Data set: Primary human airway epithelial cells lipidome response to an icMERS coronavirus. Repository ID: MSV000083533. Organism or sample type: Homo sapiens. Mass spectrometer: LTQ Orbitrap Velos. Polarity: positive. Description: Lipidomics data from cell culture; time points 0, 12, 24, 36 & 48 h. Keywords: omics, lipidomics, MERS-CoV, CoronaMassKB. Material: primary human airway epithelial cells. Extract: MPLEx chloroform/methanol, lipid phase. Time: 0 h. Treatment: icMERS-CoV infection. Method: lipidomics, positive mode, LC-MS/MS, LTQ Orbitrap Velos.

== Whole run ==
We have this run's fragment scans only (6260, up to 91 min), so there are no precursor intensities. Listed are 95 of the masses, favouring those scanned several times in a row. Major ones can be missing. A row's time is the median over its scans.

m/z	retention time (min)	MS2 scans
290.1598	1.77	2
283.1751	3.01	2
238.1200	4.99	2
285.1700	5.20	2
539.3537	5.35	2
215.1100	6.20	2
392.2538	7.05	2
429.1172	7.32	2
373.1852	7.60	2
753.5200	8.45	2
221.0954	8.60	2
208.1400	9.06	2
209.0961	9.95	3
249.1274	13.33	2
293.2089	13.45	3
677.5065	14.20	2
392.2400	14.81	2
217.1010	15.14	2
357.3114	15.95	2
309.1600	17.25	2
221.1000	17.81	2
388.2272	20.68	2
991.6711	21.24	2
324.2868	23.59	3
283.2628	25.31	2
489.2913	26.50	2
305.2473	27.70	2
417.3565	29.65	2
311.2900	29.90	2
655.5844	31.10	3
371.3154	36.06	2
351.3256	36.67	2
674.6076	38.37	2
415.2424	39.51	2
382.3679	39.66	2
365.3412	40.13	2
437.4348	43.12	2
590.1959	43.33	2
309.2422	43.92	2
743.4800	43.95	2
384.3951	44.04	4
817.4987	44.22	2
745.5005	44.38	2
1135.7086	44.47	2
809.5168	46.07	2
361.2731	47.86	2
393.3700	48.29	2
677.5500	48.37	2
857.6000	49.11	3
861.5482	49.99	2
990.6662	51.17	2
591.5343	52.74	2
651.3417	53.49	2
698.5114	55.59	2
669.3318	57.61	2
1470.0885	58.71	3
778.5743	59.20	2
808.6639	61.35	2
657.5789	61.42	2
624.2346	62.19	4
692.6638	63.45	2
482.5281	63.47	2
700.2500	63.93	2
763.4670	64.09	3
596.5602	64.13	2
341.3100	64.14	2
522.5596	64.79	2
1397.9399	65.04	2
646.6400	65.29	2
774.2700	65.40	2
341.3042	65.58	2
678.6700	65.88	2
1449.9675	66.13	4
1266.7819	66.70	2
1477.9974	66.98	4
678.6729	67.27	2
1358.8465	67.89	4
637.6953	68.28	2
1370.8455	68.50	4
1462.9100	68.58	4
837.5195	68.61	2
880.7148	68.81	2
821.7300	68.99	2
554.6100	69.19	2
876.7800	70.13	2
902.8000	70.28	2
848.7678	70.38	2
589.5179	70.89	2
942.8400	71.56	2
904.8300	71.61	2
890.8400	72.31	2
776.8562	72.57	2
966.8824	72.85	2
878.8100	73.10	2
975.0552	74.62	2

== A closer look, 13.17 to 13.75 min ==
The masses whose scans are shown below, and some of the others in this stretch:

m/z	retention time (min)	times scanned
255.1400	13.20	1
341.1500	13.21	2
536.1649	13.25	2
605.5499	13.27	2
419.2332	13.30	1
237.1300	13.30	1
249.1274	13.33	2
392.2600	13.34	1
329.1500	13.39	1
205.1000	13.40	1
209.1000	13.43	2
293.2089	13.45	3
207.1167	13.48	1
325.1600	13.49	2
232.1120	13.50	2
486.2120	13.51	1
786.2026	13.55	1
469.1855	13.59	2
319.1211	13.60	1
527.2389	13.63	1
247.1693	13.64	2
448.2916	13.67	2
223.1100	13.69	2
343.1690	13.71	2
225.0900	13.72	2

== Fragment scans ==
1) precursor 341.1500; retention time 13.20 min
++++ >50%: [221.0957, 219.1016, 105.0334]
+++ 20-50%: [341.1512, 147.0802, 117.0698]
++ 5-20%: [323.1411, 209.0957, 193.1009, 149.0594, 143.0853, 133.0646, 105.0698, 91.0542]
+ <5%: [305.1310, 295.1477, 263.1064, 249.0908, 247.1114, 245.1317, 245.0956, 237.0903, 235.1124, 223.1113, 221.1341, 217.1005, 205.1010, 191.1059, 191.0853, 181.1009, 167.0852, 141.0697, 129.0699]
Small ions: 143.0853 C11H11+, 117.0698 C9H9+, 105.0698 C8H9+, 91.0542 C7H7+. Often a marker: 91.0542 (benzyl or tropylium); isomers are possible.

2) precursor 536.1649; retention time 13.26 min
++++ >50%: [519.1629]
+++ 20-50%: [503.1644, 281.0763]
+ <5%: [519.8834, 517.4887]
Likely siloxane background ion. This scan alone may not settle the call. Confidence 0.93.

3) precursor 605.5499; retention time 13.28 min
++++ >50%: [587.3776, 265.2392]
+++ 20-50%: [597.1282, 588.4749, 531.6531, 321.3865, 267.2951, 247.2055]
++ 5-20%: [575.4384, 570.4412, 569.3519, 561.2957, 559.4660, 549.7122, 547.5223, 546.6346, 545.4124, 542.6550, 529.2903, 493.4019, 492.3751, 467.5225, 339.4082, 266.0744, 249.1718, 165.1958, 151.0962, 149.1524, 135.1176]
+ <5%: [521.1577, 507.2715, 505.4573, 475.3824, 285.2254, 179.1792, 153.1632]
Assigned ions: 247.2055 C17H27O+, 151.0962 C6H15O4+, 135.1176 C10H15+. Ion formula probably C39H73O4+. Much of the strong signal is not assigned to this ion.

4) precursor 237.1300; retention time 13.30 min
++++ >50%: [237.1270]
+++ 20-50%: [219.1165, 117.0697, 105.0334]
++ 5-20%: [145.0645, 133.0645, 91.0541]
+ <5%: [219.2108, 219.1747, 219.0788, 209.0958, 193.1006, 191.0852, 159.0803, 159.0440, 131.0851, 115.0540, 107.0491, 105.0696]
C17H17O+; most likely C17H16O as [M+H]+. No structure assigned. Confidence 0.86.

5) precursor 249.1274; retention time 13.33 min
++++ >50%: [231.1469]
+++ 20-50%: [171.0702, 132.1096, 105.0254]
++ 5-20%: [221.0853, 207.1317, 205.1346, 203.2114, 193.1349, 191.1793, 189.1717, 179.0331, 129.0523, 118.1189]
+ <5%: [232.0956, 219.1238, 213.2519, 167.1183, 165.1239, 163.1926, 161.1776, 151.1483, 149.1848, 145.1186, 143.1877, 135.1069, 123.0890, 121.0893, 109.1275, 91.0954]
Composition C18H17O+; not identified further. This scan alone may not settle the call. Much of the strong signal is not assigned to this ion.

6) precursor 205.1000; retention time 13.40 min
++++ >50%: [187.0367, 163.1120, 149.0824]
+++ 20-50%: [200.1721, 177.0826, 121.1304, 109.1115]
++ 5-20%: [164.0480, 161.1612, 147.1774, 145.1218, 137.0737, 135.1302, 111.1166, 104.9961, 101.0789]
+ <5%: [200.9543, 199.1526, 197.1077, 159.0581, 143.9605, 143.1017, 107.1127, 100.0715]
Small ions: 111.1166 C8H15+.

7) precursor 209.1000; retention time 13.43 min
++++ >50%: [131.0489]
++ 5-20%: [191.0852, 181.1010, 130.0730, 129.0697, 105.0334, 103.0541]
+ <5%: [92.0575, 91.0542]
Small ions: 103.0541 C8H7+. Tentative formulas, best first: C12H17OS+ 0.30.

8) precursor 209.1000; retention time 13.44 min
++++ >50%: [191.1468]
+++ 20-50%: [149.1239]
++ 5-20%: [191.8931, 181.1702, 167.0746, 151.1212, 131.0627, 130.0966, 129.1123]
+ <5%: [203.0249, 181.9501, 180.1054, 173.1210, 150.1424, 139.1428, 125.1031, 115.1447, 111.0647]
Small ions: 130.0966 C5H12N3O+, 129.1123 C5H13N4+.

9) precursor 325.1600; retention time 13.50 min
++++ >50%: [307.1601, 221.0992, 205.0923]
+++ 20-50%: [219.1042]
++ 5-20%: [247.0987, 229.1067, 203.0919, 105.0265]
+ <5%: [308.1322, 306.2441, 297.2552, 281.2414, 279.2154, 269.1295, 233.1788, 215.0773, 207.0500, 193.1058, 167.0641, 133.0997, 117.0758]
Composition C24H21O+; not identified further. This scan alone may not settle the call. Much of the strong signal is not assigned to this ion.

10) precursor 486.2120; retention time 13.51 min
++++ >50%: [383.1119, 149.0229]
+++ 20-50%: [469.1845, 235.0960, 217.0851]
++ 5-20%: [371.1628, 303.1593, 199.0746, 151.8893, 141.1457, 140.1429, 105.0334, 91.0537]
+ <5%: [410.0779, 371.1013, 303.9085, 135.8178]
Mass differences fit NH3 to 469.1845. C26H32NO8+; most likely C26H28O8 as [M+NH4]+. No structure assigned. Confidence 0.77.
Chance of each structure for C26H28O8 [M+NH4]+: 23% CC1(C)COC(=O)c2ccc(cc2)C(=O)OCC(C)(C)COC(=O)c2ccc(cc2)C(=O)OC1 | 20% CC1(C)COC(=O)c2cccc(c2)C(=O)OCC(C)(C)COC(=O)c2cccc(c2)C(=O)OC1 | 17% CC1(C)COC(=O)c2ccccc2C(=O)OCC(C)(C)COC(=O)c2ccccc2C(=O)OC1 | 4% O=C1OCCCCCOC(=O)c2ccc(cc2)C(=O)OCCCCCOC(=O)c2ccc1cc2 | 36% other

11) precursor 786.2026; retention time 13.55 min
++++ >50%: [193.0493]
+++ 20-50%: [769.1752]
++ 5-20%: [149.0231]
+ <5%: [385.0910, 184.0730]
Mass differences fit NH3 to 769.1752. [M+NH4]+ of C40H32O16; best candidate, uncertain: O=C1OCCOC(=O)c2ccc(cc2)C(=O)OCCOC(=O)c2ccc(cc2)C(=O)OCCOC(=O)c2ccc(cc2)C(=O)OCCOC(=O)c2ccc1cc2. Confidence 0.58. Likely class: Benzene and substituted derivatives.
Chance of each structure for C40H32O16 [M+NH4]+: 58% O=C1OCCOC(=O)c2ccc(cc2)C(=O)OCCOC(=O)c2ccc(cc2)C(=O)OCCOC(=O)c2ccc(cc2)C(=O)OCCOC(=O)c2ccc1cc2 | 42% other

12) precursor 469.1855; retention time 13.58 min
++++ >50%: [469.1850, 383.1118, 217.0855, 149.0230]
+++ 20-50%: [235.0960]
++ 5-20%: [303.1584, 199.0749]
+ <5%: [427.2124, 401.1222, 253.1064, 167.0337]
Elutes with scan 10, and together they fit one molecule, C26H28O8, as [M+NH4]+ there and [M+H]+ here. That would make the ion C26H29O8+.

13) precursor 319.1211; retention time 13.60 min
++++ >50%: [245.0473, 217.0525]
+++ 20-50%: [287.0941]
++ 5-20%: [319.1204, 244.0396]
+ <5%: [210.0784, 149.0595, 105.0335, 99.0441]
Mass differences fit CH4O to 287.0941. Tentative formulas, best first: C17H20ClN2O2+ 0.38.

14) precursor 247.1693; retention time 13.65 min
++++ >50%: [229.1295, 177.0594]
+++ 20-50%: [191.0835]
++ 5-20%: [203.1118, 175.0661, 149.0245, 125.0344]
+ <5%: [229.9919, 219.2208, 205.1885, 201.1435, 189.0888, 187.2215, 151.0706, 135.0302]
Composition C16H23O2+; not identified further. This scan alone may not settle the call. Much of the strong signal is not assigned to this ion.

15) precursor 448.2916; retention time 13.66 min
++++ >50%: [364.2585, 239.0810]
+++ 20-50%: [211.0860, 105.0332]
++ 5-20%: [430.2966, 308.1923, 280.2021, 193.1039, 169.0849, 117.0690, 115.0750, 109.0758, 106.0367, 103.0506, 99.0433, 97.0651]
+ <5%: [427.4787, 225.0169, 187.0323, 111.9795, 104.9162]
Small ions: 117.0690 C9H9+, 109.0758 C6H9N2+, 97.0651 C6H9O+.

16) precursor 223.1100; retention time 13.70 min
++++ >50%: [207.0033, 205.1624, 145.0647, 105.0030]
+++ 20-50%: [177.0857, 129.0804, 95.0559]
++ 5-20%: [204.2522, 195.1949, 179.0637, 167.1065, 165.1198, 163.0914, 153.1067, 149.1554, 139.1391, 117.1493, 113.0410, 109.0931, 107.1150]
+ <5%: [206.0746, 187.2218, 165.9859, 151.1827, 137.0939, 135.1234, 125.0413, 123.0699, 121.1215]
Composition C16H15O+; not identified further. This scan alone may not settle the call. Much of the strong signal is not assigned to this ion.

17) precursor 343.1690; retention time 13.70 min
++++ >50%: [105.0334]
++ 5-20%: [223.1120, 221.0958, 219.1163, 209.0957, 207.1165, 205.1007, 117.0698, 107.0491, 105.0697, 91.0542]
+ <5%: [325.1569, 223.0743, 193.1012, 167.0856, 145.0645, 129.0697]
C24H23O2+; most likely C24H22O2 as [M+H]+. No structure assigned. Confidence 0.74.
Chance of each structure for C24H22O2 [M+H]+: 9% 1,3,6-triphenylhexane-1,6-dione, O=C(CCC(CC(=O)c1ccccc1)c1ccccc1)c1ccccc1 | 5% O=C(CC(C(=O)CCc1ccccc1)c1ccccc1)c1ccccc1 (in silico) | 86% other

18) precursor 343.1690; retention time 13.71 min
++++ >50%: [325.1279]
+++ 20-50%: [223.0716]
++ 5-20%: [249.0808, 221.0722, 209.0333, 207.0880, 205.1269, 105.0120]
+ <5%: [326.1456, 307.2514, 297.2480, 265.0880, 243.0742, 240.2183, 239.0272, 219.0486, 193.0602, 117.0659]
Ion formula probably C24H23O2+. This scan alone may not settle the call. Much of the strong signal is not assigned to this ion.

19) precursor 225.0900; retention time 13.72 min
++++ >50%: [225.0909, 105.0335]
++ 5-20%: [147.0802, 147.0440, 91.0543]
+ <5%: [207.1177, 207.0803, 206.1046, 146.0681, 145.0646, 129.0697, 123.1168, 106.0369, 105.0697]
Assigned ions: 147.0440 C9H7O2+, 105.0335 C7H5O+, 91.0543 C7H7+. Tentatively Dibenzoylmethane, O=C(CC(=O)c1ccccc1)c1ccccc1 or a related isomer (C15H12O2, [M+H]+). Confidence 0.54. Likely class: Linear 1,3-diarylpropanoids.
Chance of each structure for C15H12O2 [M+H]+: 41% Dibenzoylmethane, O=C(CC(=O)c1ccccc1)c1ccccc1 | 59% other

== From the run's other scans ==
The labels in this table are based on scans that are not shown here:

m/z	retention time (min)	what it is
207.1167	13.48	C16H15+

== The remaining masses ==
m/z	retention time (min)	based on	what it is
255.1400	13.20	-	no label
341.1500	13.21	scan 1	no label
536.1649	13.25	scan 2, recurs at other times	probably a siloxane background ion (perhaps background, or a peak's tail)
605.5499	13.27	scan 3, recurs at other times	tentatively C39H73O4+ (the spectrum may be mixed) (perhaps background, or a peak's tail)
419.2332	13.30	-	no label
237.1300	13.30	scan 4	probably C17H16O [M+H]+
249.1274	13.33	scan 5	probably C18H17O+ (the spectrum may be mixed)
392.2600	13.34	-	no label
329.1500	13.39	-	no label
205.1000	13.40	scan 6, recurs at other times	no label (perhaps background, or a peak's tail)
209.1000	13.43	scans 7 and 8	no label
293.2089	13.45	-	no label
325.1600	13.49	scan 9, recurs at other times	probably C24H21O+ (the spectrum may be mixed) (perhaps background, or a peak's tail)
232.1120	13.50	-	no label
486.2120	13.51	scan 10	probably C26H28O8 [M+NH4]+
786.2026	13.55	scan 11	tentatively O=C1OCCOC(=O)c2ccc(cc2)C(=O)OCCOC(=O)c2ccc(cc2)C(=O)OCCOC(=O)c2ccc(cc2)C(=O)OCCOC(=O)c2ccc1cc2, C40H32O16 [M+NH4]+, usually a lab contaminant
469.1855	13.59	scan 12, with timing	probably [M+H]+ of the molecule that gives 486.2120 (C26H28O8)
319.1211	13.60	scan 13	no label
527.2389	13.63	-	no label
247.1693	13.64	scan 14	probably C16H23O2+ (the spectrum may be mixed)
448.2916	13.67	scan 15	no label
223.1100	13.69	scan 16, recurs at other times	probably C16H15O+ (the spectrum may be mixed) (perhaps background, or a peak's tail)
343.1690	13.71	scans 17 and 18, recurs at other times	probably C24H22O2 [M+H]+ (perhaps background, or a peak's tail)
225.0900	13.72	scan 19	tentatively Dibenzoylmethane or an isomer, C15H12O2 [M+H]+

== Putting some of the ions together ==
- At 13.51 min, 2 masses probably come from one molecule, C26H28O8: 486.2120 [M+NH4]+ and 469.1855 [M+H]+.